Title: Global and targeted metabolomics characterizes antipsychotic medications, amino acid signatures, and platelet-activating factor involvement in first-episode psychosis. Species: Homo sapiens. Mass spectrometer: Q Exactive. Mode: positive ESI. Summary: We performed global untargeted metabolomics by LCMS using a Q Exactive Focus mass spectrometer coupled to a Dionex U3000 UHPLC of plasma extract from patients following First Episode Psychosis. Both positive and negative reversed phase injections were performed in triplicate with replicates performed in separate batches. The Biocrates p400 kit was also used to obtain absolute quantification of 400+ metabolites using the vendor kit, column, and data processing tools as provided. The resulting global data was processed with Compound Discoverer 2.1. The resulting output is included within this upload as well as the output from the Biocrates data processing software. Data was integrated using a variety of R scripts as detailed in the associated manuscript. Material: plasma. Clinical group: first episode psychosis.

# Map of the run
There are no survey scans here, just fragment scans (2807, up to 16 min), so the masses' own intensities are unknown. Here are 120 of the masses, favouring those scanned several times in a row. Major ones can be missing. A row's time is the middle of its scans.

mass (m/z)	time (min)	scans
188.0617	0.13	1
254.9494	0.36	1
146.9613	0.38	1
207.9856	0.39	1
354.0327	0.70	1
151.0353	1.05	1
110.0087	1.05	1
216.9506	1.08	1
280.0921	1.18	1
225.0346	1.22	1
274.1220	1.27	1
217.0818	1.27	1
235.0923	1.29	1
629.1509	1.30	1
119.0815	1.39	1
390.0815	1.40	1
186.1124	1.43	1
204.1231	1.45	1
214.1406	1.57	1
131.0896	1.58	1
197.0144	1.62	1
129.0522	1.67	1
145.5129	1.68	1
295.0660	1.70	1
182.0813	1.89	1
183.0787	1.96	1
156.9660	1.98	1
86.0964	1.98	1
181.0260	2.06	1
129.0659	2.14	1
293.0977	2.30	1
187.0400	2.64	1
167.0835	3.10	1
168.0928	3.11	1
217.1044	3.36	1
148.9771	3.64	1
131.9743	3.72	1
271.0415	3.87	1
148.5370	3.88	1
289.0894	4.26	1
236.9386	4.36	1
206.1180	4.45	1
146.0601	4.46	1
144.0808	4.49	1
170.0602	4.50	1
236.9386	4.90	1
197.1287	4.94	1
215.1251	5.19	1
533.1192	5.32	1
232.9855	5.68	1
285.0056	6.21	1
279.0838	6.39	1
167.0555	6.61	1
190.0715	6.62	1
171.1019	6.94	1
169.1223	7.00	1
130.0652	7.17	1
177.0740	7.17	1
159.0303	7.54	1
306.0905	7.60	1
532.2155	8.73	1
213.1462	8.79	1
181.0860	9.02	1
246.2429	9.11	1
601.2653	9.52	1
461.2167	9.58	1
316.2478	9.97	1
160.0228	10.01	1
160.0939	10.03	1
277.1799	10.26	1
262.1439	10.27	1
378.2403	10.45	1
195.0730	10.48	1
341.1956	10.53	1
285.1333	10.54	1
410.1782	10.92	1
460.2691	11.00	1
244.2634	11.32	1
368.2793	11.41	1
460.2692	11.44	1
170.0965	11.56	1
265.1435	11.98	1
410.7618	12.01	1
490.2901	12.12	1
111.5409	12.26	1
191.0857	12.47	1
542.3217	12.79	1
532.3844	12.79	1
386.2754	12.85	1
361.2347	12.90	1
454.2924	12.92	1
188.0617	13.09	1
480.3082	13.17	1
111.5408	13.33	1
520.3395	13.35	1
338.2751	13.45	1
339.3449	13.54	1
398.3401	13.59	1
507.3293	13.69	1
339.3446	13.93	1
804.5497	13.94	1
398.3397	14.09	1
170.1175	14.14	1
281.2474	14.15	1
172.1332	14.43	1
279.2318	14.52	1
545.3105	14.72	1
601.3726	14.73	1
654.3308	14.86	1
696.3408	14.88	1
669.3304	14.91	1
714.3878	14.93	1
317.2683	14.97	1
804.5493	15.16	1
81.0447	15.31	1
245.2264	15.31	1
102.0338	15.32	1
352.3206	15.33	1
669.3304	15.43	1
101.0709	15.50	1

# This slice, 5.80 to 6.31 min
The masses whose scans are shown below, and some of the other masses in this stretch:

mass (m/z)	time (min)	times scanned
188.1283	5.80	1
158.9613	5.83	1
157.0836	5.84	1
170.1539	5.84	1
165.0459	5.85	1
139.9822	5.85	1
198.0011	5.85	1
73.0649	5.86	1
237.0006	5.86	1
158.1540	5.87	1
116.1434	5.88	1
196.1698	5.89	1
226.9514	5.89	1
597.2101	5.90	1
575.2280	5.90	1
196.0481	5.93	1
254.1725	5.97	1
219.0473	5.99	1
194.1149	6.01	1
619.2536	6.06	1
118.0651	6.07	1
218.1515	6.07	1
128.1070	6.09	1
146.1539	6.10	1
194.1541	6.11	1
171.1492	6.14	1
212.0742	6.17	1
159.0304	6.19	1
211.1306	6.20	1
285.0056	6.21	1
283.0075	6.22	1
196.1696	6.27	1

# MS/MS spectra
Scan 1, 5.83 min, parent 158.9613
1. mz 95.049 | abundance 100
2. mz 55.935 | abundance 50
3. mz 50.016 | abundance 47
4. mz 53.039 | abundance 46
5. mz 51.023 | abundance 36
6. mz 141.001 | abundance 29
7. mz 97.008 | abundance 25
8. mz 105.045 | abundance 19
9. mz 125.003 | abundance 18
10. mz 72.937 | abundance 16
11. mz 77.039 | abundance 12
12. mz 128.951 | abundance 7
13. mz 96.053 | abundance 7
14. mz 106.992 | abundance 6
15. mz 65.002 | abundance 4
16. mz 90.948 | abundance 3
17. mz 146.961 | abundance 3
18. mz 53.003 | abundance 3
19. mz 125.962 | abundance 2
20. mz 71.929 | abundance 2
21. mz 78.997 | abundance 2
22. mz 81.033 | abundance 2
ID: No confident formula. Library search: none.

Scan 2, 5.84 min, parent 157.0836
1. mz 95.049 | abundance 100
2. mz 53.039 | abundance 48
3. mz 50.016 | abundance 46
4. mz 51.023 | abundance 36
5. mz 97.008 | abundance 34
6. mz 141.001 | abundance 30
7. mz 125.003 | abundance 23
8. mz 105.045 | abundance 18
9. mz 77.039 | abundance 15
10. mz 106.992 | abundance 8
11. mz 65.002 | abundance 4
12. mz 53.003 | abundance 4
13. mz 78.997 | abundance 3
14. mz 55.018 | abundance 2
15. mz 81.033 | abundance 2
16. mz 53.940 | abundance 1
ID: Ion formula probably C6H14NaO3+. The call may need more than this one scan.

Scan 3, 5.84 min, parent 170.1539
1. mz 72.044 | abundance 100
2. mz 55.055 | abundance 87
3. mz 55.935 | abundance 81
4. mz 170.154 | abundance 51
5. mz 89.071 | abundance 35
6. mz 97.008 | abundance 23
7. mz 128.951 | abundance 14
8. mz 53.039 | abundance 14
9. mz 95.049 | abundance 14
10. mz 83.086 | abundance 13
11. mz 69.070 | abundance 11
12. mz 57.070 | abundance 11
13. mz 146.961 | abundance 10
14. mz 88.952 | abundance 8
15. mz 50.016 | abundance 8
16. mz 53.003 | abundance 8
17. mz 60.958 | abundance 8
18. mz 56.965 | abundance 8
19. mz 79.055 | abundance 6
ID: C10H20NO+; most likely C10H19NO as [M+H]+. No structure assigned.
Peak formulas, by exact mass:
  53.003 C3HO+
  53.039 C4H5+
  55.055 C4H7+
  57.070 C4H9+
  69.070 C5H9+
  72.044 C3H6NO+
  79.055 C6H7+
  83.086 C6H11+
  170.154 C10H20NO+ (precursor)

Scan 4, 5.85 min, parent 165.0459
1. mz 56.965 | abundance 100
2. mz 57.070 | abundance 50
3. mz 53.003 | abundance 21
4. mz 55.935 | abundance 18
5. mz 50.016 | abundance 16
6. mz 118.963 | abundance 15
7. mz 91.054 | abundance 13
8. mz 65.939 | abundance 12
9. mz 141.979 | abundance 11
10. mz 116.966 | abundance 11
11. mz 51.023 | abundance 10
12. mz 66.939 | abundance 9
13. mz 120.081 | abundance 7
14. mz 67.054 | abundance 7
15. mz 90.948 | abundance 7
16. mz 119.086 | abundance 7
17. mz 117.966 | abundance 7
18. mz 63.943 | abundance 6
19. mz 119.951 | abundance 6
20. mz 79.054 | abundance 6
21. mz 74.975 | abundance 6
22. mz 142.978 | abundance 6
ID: Low-mass fragments fit 91.054 C7H7+, 79.054 C6H7+, 51.023 C4H3+. No confident formula. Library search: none.

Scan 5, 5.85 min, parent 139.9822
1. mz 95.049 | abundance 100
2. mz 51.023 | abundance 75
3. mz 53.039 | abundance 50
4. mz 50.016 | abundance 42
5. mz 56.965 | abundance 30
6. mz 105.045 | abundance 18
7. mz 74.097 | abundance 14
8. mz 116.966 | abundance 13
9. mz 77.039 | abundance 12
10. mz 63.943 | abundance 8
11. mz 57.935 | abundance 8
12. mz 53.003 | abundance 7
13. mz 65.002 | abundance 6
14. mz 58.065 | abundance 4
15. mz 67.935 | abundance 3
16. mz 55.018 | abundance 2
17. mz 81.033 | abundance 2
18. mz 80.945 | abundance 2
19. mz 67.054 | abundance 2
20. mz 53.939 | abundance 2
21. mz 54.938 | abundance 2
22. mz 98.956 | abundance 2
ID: No confident formula. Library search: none.

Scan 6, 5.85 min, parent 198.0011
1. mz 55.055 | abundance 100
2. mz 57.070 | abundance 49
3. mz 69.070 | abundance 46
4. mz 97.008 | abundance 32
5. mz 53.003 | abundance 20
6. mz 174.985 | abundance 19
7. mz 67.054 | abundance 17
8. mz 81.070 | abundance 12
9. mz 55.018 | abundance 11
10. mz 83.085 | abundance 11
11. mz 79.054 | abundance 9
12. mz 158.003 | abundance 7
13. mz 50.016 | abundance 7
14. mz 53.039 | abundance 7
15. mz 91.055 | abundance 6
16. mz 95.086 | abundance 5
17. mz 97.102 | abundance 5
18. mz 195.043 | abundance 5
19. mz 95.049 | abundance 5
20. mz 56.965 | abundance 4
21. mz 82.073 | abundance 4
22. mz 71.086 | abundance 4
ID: No confident formula. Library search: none.

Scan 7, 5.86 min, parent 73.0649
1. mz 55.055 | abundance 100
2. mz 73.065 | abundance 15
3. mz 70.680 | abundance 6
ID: C4H9O+; most likely C4H8O as [M+H]+. No structure assigned. A better scan would help confirm this.
Candidates for C4H8O [M+H]+, with the chance of each:
  2-methylpropanal, CC(C)C=O: 0.20
  3-Buten-1-ol, C=CCCO: 0.09
  Cyclobutanol, OC1CCC1: 0.09
  Butanone, CCC(C)=O: 0.07
  not listed: 0.55
Peak formulas, by exact mass:
  55.055 C4H7+
  73.065 C4H9O+ (precursor)

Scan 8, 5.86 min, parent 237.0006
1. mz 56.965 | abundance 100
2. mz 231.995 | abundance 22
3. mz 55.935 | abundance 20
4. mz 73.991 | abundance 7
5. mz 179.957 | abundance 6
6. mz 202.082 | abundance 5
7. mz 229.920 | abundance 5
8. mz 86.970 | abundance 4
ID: Likely inorganic or metal-containing ion.

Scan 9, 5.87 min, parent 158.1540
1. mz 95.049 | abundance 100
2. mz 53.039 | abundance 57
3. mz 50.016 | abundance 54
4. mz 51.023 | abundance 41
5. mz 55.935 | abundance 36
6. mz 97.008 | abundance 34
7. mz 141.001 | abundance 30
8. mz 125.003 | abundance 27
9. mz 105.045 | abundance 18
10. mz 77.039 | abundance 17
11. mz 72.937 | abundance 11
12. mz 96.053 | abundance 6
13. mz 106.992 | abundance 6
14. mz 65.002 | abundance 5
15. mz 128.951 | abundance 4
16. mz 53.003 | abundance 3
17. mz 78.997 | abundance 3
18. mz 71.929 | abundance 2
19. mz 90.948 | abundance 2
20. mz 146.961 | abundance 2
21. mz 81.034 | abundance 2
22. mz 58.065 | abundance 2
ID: Ion formula probably C9H20NO+. The call may need more than this one scan. Much of the strong signal is not assigned to this ion.

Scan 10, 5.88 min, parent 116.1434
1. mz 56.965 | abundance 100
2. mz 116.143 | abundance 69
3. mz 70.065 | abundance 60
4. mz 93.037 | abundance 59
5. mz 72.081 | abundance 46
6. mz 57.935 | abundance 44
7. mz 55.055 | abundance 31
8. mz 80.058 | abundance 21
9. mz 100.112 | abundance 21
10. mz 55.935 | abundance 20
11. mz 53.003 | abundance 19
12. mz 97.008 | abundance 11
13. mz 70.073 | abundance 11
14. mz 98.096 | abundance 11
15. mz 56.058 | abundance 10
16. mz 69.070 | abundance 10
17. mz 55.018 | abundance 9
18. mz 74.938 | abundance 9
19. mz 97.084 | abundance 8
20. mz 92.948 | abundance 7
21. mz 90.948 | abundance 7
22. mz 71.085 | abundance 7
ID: Low-mass fragments fit 100.112 C6H14N+, 72.081 C4H10N+, 71.085 C5H11+. No confident formula. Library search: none.

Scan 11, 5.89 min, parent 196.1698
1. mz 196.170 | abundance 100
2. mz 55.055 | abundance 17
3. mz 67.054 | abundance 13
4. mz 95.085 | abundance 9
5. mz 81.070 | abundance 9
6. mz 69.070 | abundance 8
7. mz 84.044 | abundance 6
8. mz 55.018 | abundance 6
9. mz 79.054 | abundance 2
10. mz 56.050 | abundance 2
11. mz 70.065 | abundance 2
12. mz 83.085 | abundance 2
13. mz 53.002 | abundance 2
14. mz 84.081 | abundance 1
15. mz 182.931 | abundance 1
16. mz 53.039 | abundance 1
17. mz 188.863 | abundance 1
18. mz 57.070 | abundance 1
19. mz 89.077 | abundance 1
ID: C12H22NO+; most likely C12H21NO as [M+H]+. No structure assigned.
Candidates for C12H21NO [M+H]+, with the chance of each:
  5-[(E)-oct-1-enyl]pyrrolidin-2-one, CCCCCCC=CC1CCC(=O)N1: 0.16
  not listed: 0.84
Peak formulas, by exact mass:
  53.002 C3HO+
  53.039 C4H5+
  55.018 C3H3O+
  55.055 C4H7+
  56.050 C3H6N+
  57.070 C4H9+
  67.054 C5H7+
  69.070 C5H9+
  70.065 C4H8N+
  79.054 C6H7+
  81.070 C6H9+
  83.085 C6H11+
  84.044 C4H6NO+
  84.081 C5H10N+
  95.085 C7H11+
  196.170 C12H22NO+ (precursor)

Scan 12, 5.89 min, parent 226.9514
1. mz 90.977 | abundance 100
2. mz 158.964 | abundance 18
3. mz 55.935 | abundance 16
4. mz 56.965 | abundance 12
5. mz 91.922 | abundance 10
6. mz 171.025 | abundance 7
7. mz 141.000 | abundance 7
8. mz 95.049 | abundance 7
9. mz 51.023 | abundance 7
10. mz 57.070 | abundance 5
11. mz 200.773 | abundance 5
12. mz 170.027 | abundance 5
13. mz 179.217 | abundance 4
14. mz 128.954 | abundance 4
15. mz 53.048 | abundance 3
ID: Likely salt cluster ion.

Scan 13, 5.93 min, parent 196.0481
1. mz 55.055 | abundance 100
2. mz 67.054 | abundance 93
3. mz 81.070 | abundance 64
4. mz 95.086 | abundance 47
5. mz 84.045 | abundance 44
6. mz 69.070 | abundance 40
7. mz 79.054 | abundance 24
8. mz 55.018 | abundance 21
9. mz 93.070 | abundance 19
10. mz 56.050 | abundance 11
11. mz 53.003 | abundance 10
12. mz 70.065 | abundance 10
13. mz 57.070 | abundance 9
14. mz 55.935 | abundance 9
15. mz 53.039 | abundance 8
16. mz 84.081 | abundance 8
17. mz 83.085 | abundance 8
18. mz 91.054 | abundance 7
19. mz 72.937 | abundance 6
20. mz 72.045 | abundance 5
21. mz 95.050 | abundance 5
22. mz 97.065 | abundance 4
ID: Low-mass fragments fit 91.054 C7H7+, 84.045 C4H6NO+, 72.045 C3H6NO+, 56.050 C3H6N+, 55.018 C3H3O+, 53.039 C4H5+. Commonly read as 84.045 (glutamate or glutamine fragment), though other structures fit. No confident formula. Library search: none.

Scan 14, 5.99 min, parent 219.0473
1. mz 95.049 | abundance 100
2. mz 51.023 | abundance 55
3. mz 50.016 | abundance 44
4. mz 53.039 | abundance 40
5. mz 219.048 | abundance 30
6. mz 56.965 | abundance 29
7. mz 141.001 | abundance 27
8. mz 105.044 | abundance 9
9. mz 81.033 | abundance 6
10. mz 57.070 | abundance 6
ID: C12H10O2S, seen as [M+H]+; assigned to Diphenylsulfone, O=S(=O)(c1ccccc1)c1ccccc1.
Candidates for C12H10O2S [M+H]+, with the chance of each:
  Diphenylsulfone, O=S(=O)(c1ccccc1)c1ccccc1: 0.93
  not listed: 0.07
Peak formulas, by exact mass:
  50.016 C4H2+•
  51.023 C4H3+
  53.039 C4H5+
  81.033 C5H5O+
  95.049 C6H7O+
  141.001 C6H5O2S+
  219.048 C12H11O2S+ (precursor)

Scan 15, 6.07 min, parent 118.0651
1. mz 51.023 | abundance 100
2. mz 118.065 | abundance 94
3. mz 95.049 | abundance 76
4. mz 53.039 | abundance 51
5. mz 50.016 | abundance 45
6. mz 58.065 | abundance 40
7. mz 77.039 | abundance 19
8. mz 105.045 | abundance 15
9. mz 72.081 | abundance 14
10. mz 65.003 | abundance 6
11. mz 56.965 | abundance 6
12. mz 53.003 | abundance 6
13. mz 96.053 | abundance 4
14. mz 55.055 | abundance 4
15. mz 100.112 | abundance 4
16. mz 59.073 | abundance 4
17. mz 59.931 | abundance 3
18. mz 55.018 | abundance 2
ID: The ion is C8H8N+.
Peak formulas, by exact mass:
  50.016 C4H2+•
  51.023 C4H3+
  53.039 C4H5+
  77.039 C6H5+
  118.065 C8H8N+ (precursor)

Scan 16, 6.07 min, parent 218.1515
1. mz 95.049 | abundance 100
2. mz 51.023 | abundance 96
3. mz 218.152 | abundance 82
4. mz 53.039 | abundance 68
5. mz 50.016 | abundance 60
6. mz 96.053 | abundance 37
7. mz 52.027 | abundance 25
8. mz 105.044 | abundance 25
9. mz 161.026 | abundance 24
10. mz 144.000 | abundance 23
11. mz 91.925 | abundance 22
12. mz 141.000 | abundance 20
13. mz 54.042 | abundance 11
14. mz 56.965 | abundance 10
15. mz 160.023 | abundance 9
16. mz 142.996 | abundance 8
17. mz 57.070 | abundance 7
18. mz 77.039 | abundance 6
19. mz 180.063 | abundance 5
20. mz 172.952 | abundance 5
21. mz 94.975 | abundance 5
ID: The ion is C12H21NNaO+. This ion alone may not settle the call.
Peak formulas, by exact mass:
  50.016 C4H2+•
  51.023 C4H3+
  53.039 C4H5+
  57.070 C4H9+
  77.039 C6H5+
  95.049 C6H7O+
  218.152 C12H21NNaO+ (precursor)

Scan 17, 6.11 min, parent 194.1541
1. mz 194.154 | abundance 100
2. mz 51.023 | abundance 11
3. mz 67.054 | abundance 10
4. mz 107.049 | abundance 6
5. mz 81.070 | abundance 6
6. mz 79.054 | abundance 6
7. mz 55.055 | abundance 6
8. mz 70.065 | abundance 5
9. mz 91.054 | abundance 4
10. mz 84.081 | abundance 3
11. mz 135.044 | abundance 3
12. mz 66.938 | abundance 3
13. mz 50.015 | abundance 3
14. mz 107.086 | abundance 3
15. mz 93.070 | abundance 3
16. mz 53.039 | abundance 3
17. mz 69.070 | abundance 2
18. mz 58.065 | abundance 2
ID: Ion formula probably C12H20NO+.
Peak formulas, by exact mass:
  50.015 C4H2+•
  51.023 C4H3+
  53.039 C4H5+
  55.055 C4H7+
  58.065 C3H8N+
  67.054 C5H7+
  69.070 C5H9+
  70.065 C4H8N+
  79.054 C6H7+
  81.070 C6H9+
  84.081 C5H10N+
  91.054 C7H7+
  93.070 C7H9+
  107.049 C7H7O+
  107.086 C8H11+
  194.154 C12H20NO+ (precursor)

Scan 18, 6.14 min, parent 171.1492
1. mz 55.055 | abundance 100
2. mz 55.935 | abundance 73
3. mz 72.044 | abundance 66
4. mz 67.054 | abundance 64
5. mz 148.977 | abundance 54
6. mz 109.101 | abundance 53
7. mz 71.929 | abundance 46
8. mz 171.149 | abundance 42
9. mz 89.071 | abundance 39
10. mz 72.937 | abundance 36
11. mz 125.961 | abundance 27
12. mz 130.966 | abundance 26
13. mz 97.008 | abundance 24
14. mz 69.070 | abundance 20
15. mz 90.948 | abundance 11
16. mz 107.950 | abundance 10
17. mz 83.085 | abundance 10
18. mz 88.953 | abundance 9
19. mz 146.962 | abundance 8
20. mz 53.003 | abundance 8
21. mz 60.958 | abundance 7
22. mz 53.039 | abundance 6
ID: C9H19N2O+; most likely C9H18N2O as [M+H]+. No structure assigned.
Candidates for C9H18N2O [M+H]+, with the chance of each:
  3-Cyclohexyl-1,1-dimethylurea, CN(C)C(=O)NC1CCCCC1: 0.30
  N,N,4,4,6-pentamethyl-5,6-dihydro-1,3-oxazin-2-amine, CC1CC(C)(C)N=C(N(C)C)O1: 0.03
  not listed: 0.67
Peak formulas, by exact mass:
  53.003 C3HO+
  53.039 C4H5+
  55.055 C4H7+
  67.054 C5H7+
  69.070 C5H9+
  72.044 C3H6NO+
  83.085 C6H11+
  89.071 C3H9N2O+
  109.101 C8H13+
  171.149 C9H19N2O+ (precursor)

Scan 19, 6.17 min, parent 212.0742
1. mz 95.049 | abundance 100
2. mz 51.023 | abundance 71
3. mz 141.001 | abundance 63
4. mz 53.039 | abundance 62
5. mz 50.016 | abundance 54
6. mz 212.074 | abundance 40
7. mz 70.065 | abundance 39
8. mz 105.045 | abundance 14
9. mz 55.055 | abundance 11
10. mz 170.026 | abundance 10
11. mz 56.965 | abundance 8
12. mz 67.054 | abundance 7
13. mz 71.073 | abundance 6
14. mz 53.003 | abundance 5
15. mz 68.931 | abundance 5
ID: Ion formula probably C10H14NO2S+.
Candidates for C10H13NO2S [M+H]+, with the chance of each:
  1-(benzenesulfonyl)pyrrolidine, O=S(=O)(c1ccccc1)N1CCCC1: 0.44
  not listed: 0.56
Peak formulas, by exact mass:
  50.016 C4H2+•
  51.023 C4H3+
  53.003 C3HO+
  53.039 C4H5+
  55.055 C4H7+
  67.054 C5H7+
  70.065 C4H8N+
  95.049 C6H7O+
  141.001 C6H5O2S+
  170.026 C7H8NO2S+
  212.074 C10H14NO2S+ (precursor)

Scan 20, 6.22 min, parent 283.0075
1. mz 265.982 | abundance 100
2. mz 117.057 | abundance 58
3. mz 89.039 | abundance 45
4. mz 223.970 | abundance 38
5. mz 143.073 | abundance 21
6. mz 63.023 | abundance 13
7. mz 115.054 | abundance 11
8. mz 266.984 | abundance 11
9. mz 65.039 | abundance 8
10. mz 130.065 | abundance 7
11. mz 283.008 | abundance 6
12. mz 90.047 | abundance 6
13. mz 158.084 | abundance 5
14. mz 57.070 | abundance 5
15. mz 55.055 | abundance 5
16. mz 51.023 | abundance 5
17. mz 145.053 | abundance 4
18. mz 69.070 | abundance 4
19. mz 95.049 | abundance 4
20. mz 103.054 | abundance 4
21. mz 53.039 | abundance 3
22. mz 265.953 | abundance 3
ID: C11H12BrN2O2+; most likely C11H11BrN2O2 as [M+H]+. No structure assigned.
Candidates for C11H11BrN2O2 [M+H]+, with the chance of each:
  2-amino-3-(6-bromo-1H-indol-3-yl)propanoic acid, NC(Cc1c[nH]c2cc(Br)ccc12)C(=O)O: 0.33
  5-Bromo-tryptophan, NC(Cc1c[nH]c2ccc(Br)cc12)C(=O)O: 0.22
  not listed: 0.45
Peak formulas, by exact mass:
  51.023 C4H3+
  55.055 C4H7+
  57.070 C4H9+
  63.023 C5H3+
  65.039 C5H5+
  89.039 C7H5+
  115.054 C9H7+
  117.057 C8H7N+•
  130.065 C9H8N+
  143.073 C10H9N+•
  223.970 C9H7BrNO+
  265.982 C11H9BrNO2+
  283.008 C11H12BrN2O2+ (precursor)

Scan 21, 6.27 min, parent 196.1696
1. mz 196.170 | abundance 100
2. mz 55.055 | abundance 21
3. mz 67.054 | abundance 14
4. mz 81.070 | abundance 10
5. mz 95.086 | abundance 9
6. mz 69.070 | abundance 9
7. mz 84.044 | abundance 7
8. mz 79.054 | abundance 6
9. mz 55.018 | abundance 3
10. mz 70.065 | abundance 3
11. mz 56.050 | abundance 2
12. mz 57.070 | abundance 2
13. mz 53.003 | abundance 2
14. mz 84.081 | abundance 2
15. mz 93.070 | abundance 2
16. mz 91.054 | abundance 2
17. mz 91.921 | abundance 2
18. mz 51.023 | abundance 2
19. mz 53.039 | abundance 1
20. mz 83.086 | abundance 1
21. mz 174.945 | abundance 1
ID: C12H22NO+; most likely C12H21NO as [M+H]+. No structure assigned.
Candidates for C12H21NO [M+H]+, with the chance of each:
  5-[(E)-oct-1-enyl]pyrrolidin-2-one, CCCCCCC=CC1CCC(=O)N1: 0.17
  not listed: 0.83
Peak formulas, by exact mass:
  51.023 C4H3+
  53.003 C3HO+
  53.039 C4H5+
  55.018 C3H3O+
  55.055 C4H7+
  56.050 C3H6N+
  57.070 C4H9+
  67.054 C5H7+
  69.070 C5H9+
  70.065 C4H8N+
  79.054 C6H7+
  81.070 C6H9+
  83.086 C6H11+
  84.044 C4H6NO+
  84.081 C5H10N+
  91.054 C7H7+
  93.070 C7H9+
  95.086 C7H11+
  196.170 C12H22NO+ (precursor)

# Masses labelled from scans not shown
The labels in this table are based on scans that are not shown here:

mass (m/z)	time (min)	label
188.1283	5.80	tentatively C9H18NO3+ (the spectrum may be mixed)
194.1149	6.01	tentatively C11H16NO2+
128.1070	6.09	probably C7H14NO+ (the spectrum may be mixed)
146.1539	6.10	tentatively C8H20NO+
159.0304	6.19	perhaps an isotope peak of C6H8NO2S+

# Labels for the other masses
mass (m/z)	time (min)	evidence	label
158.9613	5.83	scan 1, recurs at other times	no label (perhaps background, or a peak's tail)
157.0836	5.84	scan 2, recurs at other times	tentatively C6H14NaO3+ (perhaps background, or a peak's tail)
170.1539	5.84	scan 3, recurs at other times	probably C10H19NO [M+H]+ (perhaps background, or a peak's tail)
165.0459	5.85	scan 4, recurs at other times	no label (perhaps background, or a peak's tail)
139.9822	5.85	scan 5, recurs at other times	no label (perhaps background, or a peak's tail)
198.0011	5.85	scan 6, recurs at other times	no label (perhaps background, or a peak's tail)
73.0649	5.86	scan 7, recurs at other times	probably C4H8O [M+H]+ (perhaps background, or a peak's tail)
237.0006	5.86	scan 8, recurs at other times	probably an inorganic or metal-containing ion (perhaps background, or a peak's tail)
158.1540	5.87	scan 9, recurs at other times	tentatively C9H20NO+ (the spectrum may be mixed) (perhaps background, or a peak's tail)
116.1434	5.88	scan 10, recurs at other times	no label (perhaps background, or a peak's tail)
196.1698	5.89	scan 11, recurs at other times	probably C12H21NO [M+H]+ (perhaps background, or a peak's tail)
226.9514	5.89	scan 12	probably a salt cluster ion
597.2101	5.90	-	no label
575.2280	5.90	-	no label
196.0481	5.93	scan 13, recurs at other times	no label (perhaps background, or a peak's tail)
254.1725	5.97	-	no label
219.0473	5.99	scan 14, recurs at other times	Diphenylsulfone, C12H10O2S [M+H]+, usually a lab contaminant (perhaps background, or a peak's tail)
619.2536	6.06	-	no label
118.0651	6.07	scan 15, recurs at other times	C8H8N+ (perhaps background, or a peak's tail)
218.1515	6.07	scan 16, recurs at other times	probably C12H21NNaO+ (perhaps background, or a peak's tail)
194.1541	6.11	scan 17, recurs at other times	tentatively C12H20NO+ (perhaps background, or a peak's tail)
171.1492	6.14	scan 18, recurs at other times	probably C9H18N2O [M+H]+ (perhaps background, or a peak's tail)
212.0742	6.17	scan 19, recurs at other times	tentatively C10H14NO2S+ (perhaps background, or a peak's tail)
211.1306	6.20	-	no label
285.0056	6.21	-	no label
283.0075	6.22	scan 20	probably C11H11BrN2O2 [M+H]+
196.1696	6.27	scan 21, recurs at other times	probably C12H21NO [M+H]+ (perhaps background, or a peak's tail)